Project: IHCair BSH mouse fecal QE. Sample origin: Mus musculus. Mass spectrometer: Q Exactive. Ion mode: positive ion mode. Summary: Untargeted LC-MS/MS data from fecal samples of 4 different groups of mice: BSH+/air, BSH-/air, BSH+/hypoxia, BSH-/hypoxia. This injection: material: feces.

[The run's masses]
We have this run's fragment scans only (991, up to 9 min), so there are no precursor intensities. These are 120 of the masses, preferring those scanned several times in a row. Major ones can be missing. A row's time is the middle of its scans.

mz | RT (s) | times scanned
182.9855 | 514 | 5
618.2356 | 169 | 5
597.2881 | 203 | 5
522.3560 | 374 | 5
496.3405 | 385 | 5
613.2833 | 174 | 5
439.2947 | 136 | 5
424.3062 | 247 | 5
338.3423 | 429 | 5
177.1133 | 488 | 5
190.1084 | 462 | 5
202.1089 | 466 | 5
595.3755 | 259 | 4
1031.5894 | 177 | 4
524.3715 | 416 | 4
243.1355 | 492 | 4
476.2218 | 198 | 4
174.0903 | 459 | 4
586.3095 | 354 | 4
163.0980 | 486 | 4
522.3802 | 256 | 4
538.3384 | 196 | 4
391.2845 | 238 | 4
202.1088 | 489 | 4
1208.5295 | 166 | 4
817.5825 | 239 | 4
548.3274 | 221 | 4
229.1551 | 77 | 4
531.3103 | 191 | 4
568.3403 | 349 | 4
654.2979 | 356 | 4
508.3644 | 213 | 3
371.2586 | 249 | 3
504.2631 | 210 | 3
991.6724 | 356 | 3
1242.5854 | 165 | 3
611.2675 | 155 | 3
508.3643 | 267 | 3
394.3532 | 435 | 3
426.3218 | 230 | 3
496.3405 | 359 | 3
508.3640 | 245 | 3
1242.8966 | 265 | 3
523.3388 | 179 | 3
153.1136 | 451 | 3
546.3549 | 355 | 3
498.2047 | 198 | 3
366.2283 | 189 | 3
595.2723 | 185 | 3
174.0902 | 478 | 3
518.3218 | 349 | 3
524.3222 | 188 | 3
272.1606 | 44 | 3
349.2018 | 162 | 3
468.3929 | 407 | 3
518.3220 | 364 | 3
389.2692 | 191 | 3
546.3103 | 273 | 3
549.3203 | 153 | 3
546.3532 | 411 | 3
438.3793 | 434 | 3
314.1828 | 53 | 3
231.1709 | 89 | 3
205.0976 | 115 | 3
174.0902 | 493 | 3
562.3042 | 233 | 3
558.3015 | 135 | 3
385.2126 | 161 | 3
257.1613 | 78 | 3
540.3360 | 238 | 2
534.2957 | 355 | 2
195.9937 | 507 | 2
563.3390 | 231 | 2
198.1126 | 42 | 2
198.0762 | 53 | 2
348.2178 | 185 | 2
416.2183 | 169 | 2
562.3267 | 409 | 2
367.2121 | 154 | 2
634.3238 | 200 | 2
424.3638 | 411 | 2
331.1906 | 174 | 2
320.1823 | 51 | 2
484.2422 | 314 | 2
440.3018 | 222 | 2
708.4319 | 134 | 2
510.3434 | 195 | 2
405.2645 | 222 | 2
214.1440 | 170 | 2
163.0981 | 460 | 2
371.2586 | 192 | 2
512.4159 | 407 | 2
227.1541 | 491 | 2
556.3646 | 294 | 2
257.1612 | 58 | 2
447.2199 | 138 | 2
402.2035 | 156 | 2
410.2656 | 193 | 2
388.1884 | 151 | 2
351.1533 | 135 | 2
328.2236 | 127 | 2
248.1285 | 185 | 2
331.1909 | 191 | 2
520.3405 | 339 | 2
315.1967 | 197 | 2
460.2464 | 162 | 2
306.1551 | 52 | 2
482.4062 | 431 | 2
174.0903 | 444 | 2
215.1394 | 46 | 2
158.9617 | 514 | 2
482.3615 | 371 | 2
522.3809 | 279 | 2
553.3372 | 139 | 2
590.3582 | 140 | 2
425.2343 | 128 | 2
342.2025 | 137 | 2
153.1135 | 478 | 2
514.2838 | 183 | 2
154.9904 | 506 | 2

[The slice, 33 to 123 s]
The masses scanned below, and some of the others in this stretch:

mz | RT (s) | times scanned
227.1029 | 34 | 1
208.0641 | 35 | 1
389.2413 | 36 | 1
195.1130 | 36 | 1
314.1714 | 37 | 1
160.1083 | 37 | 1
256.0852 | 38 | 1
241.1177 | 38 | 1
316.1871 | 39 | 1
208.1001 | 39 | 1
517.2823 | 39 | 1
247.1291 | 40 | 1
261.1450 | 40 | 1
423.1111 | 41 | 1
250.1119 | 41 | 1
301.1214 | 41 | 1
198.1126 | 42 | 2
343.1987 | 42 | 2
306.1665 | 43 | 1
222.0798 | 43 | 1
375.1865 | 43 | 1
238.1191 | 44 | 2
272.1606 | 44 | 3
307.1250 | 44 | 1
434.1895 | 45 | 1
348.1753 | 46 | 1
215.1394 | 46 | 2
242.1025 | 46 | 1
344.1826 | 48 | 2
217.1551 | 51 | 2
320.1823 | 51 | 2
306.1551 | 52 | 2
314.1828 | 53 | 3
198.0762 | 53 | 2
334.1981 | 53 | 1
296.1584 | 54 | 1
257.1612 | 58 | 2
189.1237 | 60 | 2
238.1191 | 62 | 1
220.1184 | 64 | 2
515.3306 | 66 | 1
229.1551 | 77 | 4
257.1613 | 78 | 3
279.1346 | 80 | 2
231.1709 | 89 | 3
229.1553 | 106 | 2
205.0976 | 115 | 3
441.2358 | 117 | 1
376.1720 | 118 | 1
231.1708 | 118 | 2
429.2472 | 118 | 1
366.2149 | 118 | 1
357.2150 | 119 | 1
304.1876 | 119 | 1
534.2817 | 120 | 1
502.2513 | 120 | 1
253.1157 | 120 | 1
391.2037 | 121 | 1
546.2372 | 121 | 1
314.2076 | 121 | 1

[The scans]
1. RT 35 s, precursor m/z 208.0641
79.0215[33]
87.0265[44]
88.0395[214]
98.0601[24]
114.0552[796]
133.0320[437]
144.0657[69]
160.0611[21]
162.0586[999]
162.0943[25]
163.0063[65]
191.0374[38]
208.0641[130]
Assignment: [M+H]+ of C7H13NO4S, probably 2-(carboxymethylamino)-4-methylsulfanylbutanoic acid, CSCCC(NCC(=O)O)C(=O)O. Class: Carboxylic acids and derivatives.
Assigned peaks: 208.0641: C7H14NO4S+ precursor | 163.0063: C5H7O4S+ loss of C2H7N | 162.0586: C6H12NO2S+ loss of CH2O2 | 144.0657: C6H10NO3+ loss of CH4OS | 133.0320: C5H9O2S+ (*C(CCSC)C(=O)O) | 114.0552: C5H8NO2+ loss of C2H6O2S | 88.0395: C3H6NO2+ | 87.0265: C4H7S+
Possible structures for C7H13NO4S [M+H]+ (probability): 2-(carboxymethylamino)-4-methylsulfanylbutanoic acid, CSCCC(NCC(=O)O)C(=O)O, p=0.74 | something else, p=0.26

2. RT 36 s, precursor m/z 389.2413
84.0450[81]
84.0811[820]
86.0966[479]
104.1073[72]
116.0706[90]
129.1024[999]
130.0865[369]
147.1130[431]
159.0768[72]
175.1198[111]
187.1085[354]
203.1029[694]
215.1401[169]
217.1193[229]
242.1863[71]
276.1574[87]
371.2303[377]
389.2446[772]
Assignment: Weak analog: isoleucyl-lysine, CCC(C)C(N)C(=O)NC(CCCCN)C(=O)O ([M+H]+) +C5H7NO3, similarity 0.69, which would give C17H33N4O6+. Tentative formulas, best first: C17H33N4O6+, score 0.36. Precursor loses H2O to 371.2303. Small ions: 159.0768 C6H11N2O3+, 147.1130 C6H15N2O2+, 130.0865 C6H12NO2+, 129.1024 C6H13N2O+, 116.0706 C5H10NO2+, 104.1073 C5H14NO+, 86.0966 C5H12N+, 84.0811 C5H10N+, 84.0450 C4H6NO+. Possible markers: 86.0966 (leucine or isoleucine immonium), 84.0811 (lysine or pipecolate immonium).

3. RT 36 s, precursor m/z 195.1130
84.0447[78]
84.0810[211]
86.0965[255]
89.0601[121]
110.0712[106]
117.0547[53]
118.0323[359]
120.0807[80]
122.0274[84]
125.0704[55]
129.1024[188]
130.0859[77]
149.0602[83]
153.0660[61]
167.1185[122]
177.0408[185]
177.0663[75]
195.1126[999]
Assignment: Ion C10H15N2O2+, likely [M+H]+ of C10H14N2O2; structure open.
Assigned peaks: 195.1126: C10H15N2O2+ precursor | 167.1185: C9H15N2O+ loss of CO | 153.0660: C7H9N2O2+ loss of C3H6 | 149.0602: C9H9O2+ loss of CH6N2 | 130.0859: C6H12NO2+ loss of C4H3N | 129.1024: C6H13N2O+ loss of C4H2O | 125.0704: C6H9N2O+ loss of C4H6O | 120.0807: C8H10N+ loss of C2H5NO2 | 86.0965: C5H12N+ | 84.0810: C5H10N+ | 84.0447: C4H6NO+
Possible structures for C10H14N2O2 [M+H]+ (probability): Ercanetide, C=CCC12CCCN1C(=O)CNC2=O, p=0.32 | O=C1C2CCCN2C(=O)C2CCCN12, p=0.09 | something else, p=0.59

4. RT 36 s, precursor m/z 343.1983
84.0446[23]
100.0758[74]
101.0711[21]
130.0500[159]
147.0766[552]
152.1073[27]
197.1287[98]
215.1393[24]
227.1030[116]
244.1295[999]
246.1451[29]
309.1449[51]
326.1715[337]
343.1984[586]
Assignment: [M+H]+ of C15H26N4O5; a weak lead is Val-Pro-Gln, CC(C)C(N)C(=O)N1CCCC1C(=O)NC(CCC(N)=O)C(=O)O or something close to it.
Assigned peaks: 343.1984: C15H27N4O5+ precursor | 326.1715: C15H24N3O5+ loss of NH3 | 244.1295: C10H18N3O4+ loss of C5H9NO | 227.1030: C10H15N2O4+ | 197.1287: C10H17N2O2+ | 147.0766: C5H11N2O3+ | 130.0500: C5H8NO3+ | 100.0758: C5H10NO+

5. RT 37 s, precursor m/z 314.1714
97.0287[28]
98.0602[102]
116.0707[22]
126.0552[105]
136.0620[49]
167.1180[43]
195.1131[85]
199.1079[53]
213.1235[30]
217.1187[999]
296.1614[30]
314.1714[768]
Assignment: [M+H]+ of C14H23N3O5; a weak lead is Pro-Pro-Thr, CC(O)C(NC(=O)C1CCCN1C(=O)C1CCCN1)C(=O)O or something close to it.
Assigned peaks: 314.1714: C14H24N3O5+ precursor | 217.1187: C9H17N2O4+ loss of C5H7NO | 199.1079: C9H15N2O3+ | 195.1131: C10H15N2O2+ | 167.1180: C9H15N2O+ | 126.0552: C6H8NO2+ | 98.0602: C5H8NO+

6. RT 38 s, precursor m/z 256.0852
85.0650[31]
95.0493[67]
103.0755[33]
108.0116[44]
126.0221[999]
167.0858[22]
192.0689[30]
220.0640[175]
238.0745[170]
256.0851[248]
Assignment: [M+H]+ of C8H17NO6S, probably CC(C)(CO)C(O)C(=O)NCCS(=O)(=O)O. Class: Fatty Acyls.
Assigned peaks: 256.0851: C8H18NO6S+ precursor | 238.0745: C8H16NO5S+ loss of H2O | 220.0640: C8H14NO4S+ loss of 2 H2O | 126.0221: C2H8NO3S+ | 108.0116: C2H6NO2S+ | 95.0493: C6H7O+
Possible structures for C8H17NO6S [M+H]+ (probability): CC(C)(CO)C(O)C(=O)NCCS(=O)(=O)O, p=0.74 | something else, p=0.26

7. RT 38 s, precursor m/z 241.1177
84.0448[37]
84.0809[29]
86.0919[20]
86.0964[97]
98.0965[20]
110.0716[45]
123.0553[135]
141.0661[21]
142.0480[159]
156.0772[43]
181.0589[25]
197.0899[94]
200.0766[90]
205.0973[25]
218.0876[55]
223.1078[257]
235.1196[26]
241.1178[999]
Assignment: Precursor loses H2O to 223.1078. Small ions: 141.0661 C6H9N2O2+, 123.0553 C6H7N2O+, 98.0965 C6H12N+, 86.0964 C5H12N+, 84.0809 C5H10N+, 84.0448 C4H6NO+. Possible markers: 86.0964 (leucine or isoleucine immonium).

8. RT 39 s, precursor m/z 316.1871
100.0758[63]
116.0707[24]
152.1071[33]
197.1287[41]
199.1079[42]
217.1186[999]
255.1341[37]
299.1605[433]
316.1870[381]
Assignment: [M+H]+ of C14H25N3O5; a weak lead is Val-Pro-Thr, CC(C)C(N)C(=O)N1CCCC1C(=O)NC(C(=O)O)C(C)O or something close to it. Class: Carboxylic acids and derivatives.
Assigned peaks: 316.1870: C14H26N3O5+ precursor | 299.1605: C14H23N2O5+ loss of NH3 | 217.1186: C9H17N2O4+ loss of C5H9NO | 199.1079: C9H15N2O3+ | 197.1287: C10H17N2O2+ | 100.0758: C5H10NO+

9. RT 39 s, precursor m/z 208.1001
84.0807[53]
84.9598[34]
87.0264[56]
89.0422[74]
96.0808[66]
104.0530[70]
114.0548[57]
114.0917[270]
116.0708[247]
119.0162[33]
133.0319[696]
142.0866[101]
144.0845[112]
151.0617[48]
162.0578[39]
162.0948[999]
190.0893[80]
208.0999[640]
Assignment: [M+H]+ of C8H17NO3S; best candidate, uncertain: 2-(3-hydroxypropylamino)-4-methylsulfanylbutanoic acid, CSCCC(NCCCO)C(=O)O. Class: Carboxylic acids and derivatives.
Assigned peaks: 208.0999: C8H18NO3S+ precursor | 190.0893: C8H16NO2S+ loss of H2O | 162.0948: C7H16NOS+ loss of CH2O2 | 144.0845: C7H14NS+ loss of CH2O2 + H2O | 142.0866: C7H12NO2+ | 133.0319: C5H9O2S+ loss of C3H9NO | 116.0708: C5H10NO2+ loss of C3H8OS | 114.0917: C6H12NO+ loss of C2H6O2S | 114.0548: C5H8NO2+ | 104.0530: C4H10NS+ | 96.0808: C6H10N+ | 89.0422: C4H9S+ | 87.0264: C4H7S+ | 84.0807: C5H10N+
Possible structures for C8H17NO3S [M+H]+ (probability): 2-(3-hydroxypropylamino)-4-methylsulfanylbutanoic acid, CSCCC(NCCCO)C(=O)O, p=0.59 | CSCCC(NC(C)CO)C(=O)O, p=0.20 | something else, p=0.21

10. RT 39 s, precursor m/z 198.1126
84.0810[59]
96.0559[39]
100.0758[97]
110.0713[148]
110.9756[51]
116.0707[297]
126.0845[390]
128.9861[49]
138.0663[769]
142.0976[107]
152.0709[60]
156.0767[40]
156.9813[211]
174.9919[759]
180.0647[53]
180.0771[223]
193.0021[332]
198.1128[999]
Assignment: Composition C10H16NO3+; not identified further. A better scan would help confirm this.

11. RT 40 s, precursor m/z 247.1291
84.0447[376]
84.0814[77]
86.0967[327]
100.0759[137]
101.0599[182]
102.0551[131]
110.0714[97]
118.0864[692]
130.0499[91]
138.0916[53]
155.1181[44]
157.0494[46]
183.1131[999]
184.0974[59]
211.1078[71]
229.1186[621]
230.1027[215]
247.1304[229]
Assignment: [M+H]+ of C10H18N2O5; a weak lead is H-glu-val-oh, CC(C)C(NC(=O)C(N)CCC(=O)O)C(=O)O or something close to it.
Assigned peaks: 247.1304: C10H19N2O5+ precursor | 230.1027: C10H16NO5+ loss of NH3 | 229.1186: C10H17N2O4+ loss of H2O | 211.1078: C10H15N2O3+ loss of 2 H2O | 184.0974: C9H14NO3+ loss of CH5NO2 | 183.1131: C9H15N2O2+ loss of CH2O2 + H2O | 157.0494: C7H9O4+ loss of C3H10N2O | 155.1181: C8H15N2O+ loss of C2H4O4 | 138.0916: C8H12NO+ | 130.0499: C5H8NO3+ | 118.0864: C5H12NO2+ | 102.0551: C4H8NO2+ | 101.0599: C5H9O2+ | 100.0759: C5H10NO+ | 86.0967: C5H12N+ | 84.0814: C5H10N+ | 84.0447: C4H6NO+

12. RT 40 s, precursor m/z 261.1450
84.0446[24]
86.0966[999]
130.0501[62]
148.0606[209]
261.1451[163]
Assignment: [M+H]+ of C11H20N2O5; probably Leu-Glu, CC(C)CC(N)C(=O)NC(CCC(=O)O)C(=O)O or a near isomer.
Assigned peaks: 261.1451: C11H21N2O5+ precursor | 148.0606: C5H10NO4+ | 130.0501: C5H8NO3+ | 86.0966: C5H12N+

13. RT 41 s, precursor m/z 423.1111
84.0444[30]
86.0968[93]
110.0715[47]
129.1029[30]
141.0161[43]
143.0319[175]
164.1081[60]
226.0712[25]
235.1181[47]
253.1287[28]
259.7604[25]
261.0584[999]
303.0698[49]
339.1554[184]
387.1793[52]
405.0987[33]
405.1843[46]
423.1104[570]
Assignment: Precursor loses C6H10O5 to 261.0584. Small ions: 86.0968 C5H12N+.

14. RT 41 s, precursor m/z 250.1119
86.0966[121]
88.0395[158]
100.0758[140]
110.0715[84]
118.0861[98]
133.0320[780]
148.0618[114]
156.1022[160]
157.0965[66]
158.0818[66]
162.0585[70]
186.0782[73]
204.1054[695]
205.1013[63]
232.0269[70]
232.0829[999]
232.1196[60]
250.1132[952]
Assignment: Precursor loses CH2O2 to 204.1054. Small ions: 158.0818 C7H12NO3+, 156.1022 C8H14NO2+, 118.0861 C5H12NO2+, 110.0715 C5H8N3+, 100.0758 C5H10NO+, 88.0395 C3H6NO2+, 86.0966 C5H12N+.

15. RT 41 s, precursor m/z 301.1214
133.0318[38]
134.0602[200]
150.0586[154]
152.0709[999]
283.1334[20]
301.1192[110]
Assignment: [M+H]+ of C13H20N2O4S; best candidate, uncertain: CSCCC(NCc1c(CO)cnc(C)c1O)C(=O)O.
Assigned peaks: 301.1192: C13H21N2O4S+ precursor | 152.0709: C8H10NO2+ | 150.0586: C5H12NO2S+ | 134.0602: C8H8NO+
Possible structures for C13H20N2O4S [M+H]+ (probability): CSCCC(NCc1c(CO)cnc(C)c1O)C(=O)O, p=0.70 | something else, p=0.30

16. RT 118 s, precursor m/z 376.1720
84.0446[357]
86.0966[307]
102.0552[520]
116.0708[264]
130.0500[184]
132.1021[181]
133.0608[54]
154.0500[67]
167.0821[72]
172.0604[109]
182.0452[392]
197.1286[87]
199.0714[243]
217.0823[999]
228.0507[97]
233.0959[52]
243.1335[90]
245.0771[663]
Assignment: Ion C15H26N3O8+, likely [M+H]+ of C15H25N3O8; structure open.
Assigned peaks: 245.0771: C9H13N2O6+ | 243.1335: C11H19N2O4+ | 228.0507: C9H10NO6+ | 217.0823: C8H13N2O5+ | 199.0714: C8H11N2O4+ | 197.1286: C10H17N2O2+ | 182.0452: C8H8NO4+ | 172.0604: C7H10NO4+ | 167.0821: C8H11N2O2+ | 154.0500: C7H8NO3+ | 133.0608: C4H9N2O3+ | 132.1021: C6H14NO2+ | 130.0500: C5H8NO3+ | 116.0708: C5H10NO2+ | 102.0552: C4H8NO2+ | 86.0966: C5H12N+ | 84.0446: C4H6NO+
Possible structures for C15H25N3O8 [M+H]+ (probability): Asp-Glu-Ile, CCC(C)C(NC(=O)C(CCC(=O)O)NC(=O)C(N)CC(=O)O)C(=O)O, p=0.09 | Asp-Glu-Leu, CC(C)CC(NC(=O)C(CCC(=O)O)NC(=O)C(N)CC(=O)O)C(=O)O, p=0.08 | something else, p=0.83

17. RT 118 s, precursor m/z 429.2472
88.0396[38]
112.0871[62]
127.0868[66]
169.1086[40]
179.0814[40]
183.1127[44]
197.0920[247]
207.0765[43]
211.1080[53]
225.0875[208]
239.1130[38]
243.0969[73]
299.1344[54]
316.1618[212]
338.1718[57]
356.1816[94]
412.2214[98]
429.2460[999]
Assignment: Precursor loses NH3 to 412.2214. Small ions: 169.1086 C7H13N4O+, 127.0868 C6H11N2O+, 112.0871 C5H10N3+, 88.0396 C3H6NO2+.

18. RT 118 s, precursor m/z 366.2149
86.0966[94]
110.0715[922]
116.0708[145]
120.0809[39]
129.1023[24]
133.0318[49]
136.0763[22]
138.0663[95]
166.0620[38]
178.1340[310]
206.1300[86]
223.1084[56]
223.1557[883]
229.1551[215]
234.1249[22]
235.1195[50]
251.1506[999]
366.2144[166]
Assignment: [M+H]+ of C17H27N5O4; a weak lead is CC(C)CC(NC(=O)C(N)Cc1cnc[nH]1)C(=O)N1CCCC1C(=O)O or something close to it.
Assigned peaks: 366.2144: C17H28N5O4+ precursor | 251.1506: C12H19N4O2+ | 235.1195: C11H15N4O2+ | 229.1551: C11H21N2O3+ | 223.1557: C11H19N4O+ | 223.1084: C11H15N2O3+ | 178.1340: C10H16N3+ | 138.0663: C6H8N3O+ | 116.0708: C5H10NO2+ | 110.0715: C5H8N3+ | 86.0966: C5H12N+
Possible structures for C17H27N5O4 [M+H]+ (probability): CC(C)CC(NC(=O)C(N)Cc1cnc[nH]1)C(=O)N1CCCC1C(=O)O, p=0.26 | CCC(C)C(NC(=O)C(N)Cc1cnc[nH]1)C(=O)N1CCCC1C(=O)O, p=0.16 | something else, p=0.58

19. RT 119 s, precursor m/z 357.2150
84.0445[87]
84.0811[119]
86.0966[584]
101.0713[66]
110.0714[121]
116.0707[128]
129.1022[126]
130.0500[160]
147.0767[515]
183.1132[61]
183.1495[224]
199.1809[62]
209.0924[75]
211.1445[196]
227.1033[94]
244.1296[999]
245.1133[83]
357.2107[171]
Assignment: [M+H]+ of C16H28N4O5; a weak lead is Ile-Pro-Gln, CCC(C)C(N)C(=O)N1CCCC1C(=O)NC(CCC(N)=O)C(=O)O or something close to it.
Assigned peaks: 357.2107: C16H29N4O5+ precursor | 245.1133: C10H17N2O5+ | 244.1296: C10H18N3O4+ | 227.1033: C10H15N2O4+ | 211.1445: C11H19N2O2+ | 209.0924: C10H13N2O3+ | 199.1809: C11H23N2O+ | 183.1495: C10H19N2O+ | 183.1132: C9H15N2O2+ | 147.0767: C5H11N2O3+ | 130.0500: C5H8NO3+ | 129.1022: C6H13N2O+ | 116.0707: C5H10NO2+ | 110.0714: C5H8N3+ | 101.0713: C4H9N2O+ | 86.0966: C5H12N+ | 84.0811: C5H10N+ | 84.0445: C4H6NO+
Possible structures for C16H28N4O5 [M+H]+ (probability): Ile-Pro-Gln, CCC(C)C(N)C(=O)N1CCCC1C(=O)NC(CCC(N)=O)C(=O)O, p=0.12 | Leu-Pro-Gln, CC(C)CC(N)C(=O)N1CCCC1C(=O)NC(CCC(N)=O)C(=O)O, p=0.12 | something else, p=0.76

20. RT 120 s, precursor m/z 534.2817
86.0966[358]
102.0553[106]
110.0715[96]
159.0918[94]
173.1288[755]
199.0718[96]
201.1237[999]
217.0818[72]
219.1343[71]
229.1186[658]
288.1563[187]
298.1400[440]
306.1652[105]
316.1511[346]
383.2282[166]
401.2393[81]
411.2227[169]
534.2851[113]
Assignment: Tentative formulas, best first: C27H40N3O8+, score 0.39. Small ions: 173.1288 C8H17N2O2+, 159.0918 C10H11N2+, 110.0715 C5H8N3+, 102.0553 C4H8NO2+, 86.0966 C5H12N+. Possible markers: 86.0966 (leucine or isoleucine immonium).

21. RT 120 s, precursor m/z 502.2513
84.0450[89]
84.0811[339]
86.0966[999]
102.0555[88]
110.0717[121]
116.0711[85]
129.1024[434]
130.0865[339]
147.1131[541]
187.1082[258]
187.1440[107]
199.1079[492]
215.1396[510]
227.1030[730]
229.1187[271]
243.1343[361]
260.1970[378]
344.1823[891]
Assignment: Best ion formula, uncertain: C21H36N5O9+. This spectrum alone may not be enough to confirm it.
Assigned peaks: 344.1823: C15H26N3O6+ | 260.1970: C12H26N3O3+ | 243.1343: C11H19N2O4+ | 229.1187: C10H17N2O4+ | 227.1030: C10H15N2O4+ | 215.1396: C10H19N2O3+ | 199.1079: C9H15N2O3+ | 187.1440: C9H19N2O2+ | 187.1082: C8H15N2O3+ | 147.1131: C6H15N2O2+ | 130.0865: C6H12NO2+ | 129.1024: C6H13N2O+ | 116.0711: C5H10NO2+ | 110.0717: C5H8N3+ | 102.0555: C4H8NO2+ | 86.0966: C5H12N+ | 84.0811: C5H10N+ | 84.0450: C4H6NO+

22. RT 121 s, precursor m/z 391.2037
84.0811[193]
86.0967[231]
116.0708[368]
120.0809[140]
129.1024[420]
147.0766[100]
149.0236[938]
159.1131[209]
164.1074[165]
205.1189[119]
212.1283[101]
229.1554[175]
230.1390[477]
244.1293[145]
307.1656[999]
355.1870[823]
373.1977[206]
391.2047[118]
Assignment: Small ions: 164.1074 C10H14NO+, 159.1131 C7H15N2O2+, 147.0766 C5H11N2O3+, 129.1024 C6H13N2O+, 120.0809 C8H10N+, 116.0708 C5H10NO2+, 86.0967 C5H12N+, 84.0811 C5H10N+. Possible markers: 86.0967 (leucine or isoleucine immonium), 84.0811 (lysine or pipecolate immonium).

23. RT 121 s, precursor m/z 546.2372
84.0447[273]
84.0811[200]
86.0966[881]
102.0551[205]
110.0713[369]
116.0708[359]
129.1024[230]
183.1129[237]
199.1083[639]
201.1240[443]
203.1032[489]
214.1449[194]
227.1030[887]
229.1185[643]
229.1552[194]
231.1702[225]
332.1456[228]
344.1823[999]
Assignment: Small ions: 129.1024 C6H13N2O+, 116.0708 C5H10NO2+, 110.0713 C5H8N3+, 102.0551 C4H8NO2+, 86.0966 C5H12N+, 84.0811 C5H10N+, 84.0447 C4H6NO+. Possible markers: 110.0713 (histidine immonium), 86.0966 (leucine or isoleucine immonium), 84.0811 (lysine or pipecolate immonium).

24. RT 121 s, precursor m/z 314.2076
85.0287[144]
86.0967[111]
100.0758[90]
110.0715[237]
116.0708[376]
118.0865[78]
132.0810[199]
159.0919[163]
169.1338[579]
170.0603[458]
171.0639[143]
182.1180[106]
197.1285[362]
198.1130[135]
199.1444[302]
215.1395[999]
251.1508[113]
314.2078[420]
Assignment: Best ion formula, uncertain: C15H28N3O4+. Class: Carboxylic acids and derivatives.
Assigned peaks: 314.2078: C15H28N3O4+ precursor | 251.1508: C14H21NO3+• | 215.1395: C10H19N2O3+ loss of C5H9NO | 199.1444: C10H19N2O2+ | 198.1130: C10H16NO3+ | 197.1285: C10H17N2O2+ | 182.1180: C10H16NO2+ | 170.0603: C11H8NO+ | 169.1338: C9H17N2O+ | 159.0919: C10H11N2+ | 132.0810: C9H10N+ | 118.0865: C5H12NO2+ | 116.0708: C5H10NO2+ | 110.0715: C5H8N3+ | 100.0758: C5H10NO+ | 86.0967: C5H12N+ | 85.0287: C4H5O2+
Possible structures for C15H27N3O4 [M+H]+ (probability): Val-Pro-Val, CC(C)C(N)C(=O)N1CCCC1C(=O)NC(C(=O)O)C(C)C, p=0.16 | Pro-Val-Val, CC(C)C(NC(=O)C(NC(=O)C1CCCN1)C(C)C)C(=O)O, p=0.13 | something else, p=0.71

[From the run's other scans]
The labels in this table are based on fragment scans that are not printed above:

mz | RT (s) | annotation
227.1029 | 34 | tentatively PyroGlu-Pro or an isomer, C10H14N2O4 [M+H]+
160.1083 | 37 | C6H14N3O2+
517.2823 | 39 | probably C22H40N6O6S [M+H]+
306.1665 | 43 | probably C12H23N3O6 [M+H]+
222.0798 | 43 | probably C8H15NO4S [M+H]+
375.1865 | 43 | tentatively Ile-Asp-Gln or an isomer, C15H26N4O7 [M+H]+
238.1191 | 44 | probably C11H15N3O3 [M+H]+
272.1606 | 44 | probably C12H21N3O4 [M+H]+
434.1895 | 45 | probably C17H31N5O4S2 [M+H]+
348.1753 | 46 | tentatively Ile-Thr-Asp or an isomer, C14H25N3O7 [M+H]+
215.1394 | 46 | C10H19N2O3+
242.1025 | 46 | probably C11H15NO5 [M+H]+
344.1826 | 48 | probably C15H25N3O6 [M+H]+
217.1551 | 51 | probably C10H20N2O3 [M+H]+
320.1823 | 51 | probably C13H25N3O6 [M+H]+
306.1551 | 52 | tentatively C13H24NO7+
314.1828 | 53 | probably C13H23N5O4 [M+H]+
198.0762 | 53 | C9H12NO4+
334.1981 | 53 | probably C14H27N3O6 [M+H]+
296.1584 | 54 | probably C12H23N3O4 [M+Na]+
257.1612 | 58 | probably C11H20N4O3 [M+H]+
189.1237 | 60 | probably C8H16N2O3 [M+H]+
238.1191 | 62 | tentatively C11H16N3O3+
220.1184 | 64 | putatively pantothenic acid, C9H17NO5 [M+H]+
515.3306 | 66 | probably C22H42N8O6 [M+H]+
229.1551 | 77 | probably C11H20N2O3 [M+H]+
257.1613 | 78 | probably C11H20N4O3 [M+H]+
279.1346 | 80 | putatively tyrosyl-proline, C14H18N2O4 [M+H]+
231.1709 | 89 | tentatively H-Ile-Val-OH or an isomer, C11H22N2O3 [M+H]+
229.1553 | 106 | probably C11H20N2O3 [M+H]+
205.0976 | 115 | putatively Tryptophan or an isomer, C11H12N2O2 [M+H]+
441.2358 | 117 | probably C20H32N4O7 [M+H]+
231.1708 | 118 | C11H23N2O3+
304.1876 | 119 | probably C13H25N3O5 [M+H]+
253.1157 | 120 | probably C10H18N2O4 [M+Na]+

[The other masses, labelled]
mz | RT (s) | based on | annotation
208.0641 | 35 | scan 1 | likely 2-(carboxymethylamino)-4-methylsulfanylbutanoic acid, C7H13NO4S [M+H]+
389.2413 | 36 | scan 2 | not assigned
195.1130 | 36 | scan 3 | probably C10H14N2O2 [M+H]+
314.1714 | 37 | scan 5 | tentatively Pro-Pro-Thr or an isomer, C14H23N3O5 [M+H]+
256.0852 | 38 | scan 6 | likely CC(C)(CO)C(O)C(=O)NCCS(=O)(=O)O, C8H17NO6S [M+H]+
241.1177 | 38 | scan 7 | not assigned
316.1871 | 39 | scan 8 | tentatively Val-Pro-Thr or an isomer, C14H25N3O5 [M+H]+
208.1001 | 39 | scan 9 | tentatively 2-(3-hydroxypropylamino)-4-methylsulfanylbutanoic acid, C8H17NO3S [M+H]+
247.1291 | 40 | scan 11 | tentatively H-glu-val-oh or an isomer, C10H18N2O5 [M+H]+
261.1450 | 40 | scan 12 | likely Leu-Glu or an isomer, C11H20N2O5 [M+H]+
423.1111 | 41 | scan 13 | not assigned
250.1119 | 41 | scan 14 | not assigned
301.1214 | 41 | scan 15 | tentatively CSCCC(NCc1c(CO)cnc(C)c1O)C(=O)O, C13H20N2O4S [M+H]+
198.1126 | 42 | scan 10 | probably C10H16NO3+
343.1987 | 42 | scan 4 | tentatively Val-Pro-Gln or an isomer, C15H26N4O5 [M+H]+
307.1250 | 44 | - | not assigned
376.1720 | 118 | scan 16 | probably C15H25N3O8 [M+H]+
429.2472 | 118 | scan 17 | not assigned
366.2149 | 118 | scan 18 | tentatively CC(C)CC(NC(=O)C(N)Cc1cnc[nH]1)C(=O)N1CCCC1C(=O)O or an isomer, C17H27N5O4 [M+H]+
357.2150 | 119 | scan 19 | tentatively Ile-Pro-Gln or an isomer, C16H28N4O5 [M+H]+
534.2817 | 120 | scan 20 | not assigned
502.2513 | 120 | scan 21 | tentatively C21H36N5O9+
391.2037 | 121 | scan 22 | not assigned
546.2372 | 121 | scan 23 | not assigned
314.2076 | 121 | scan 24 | tentatively C15H28N3O4+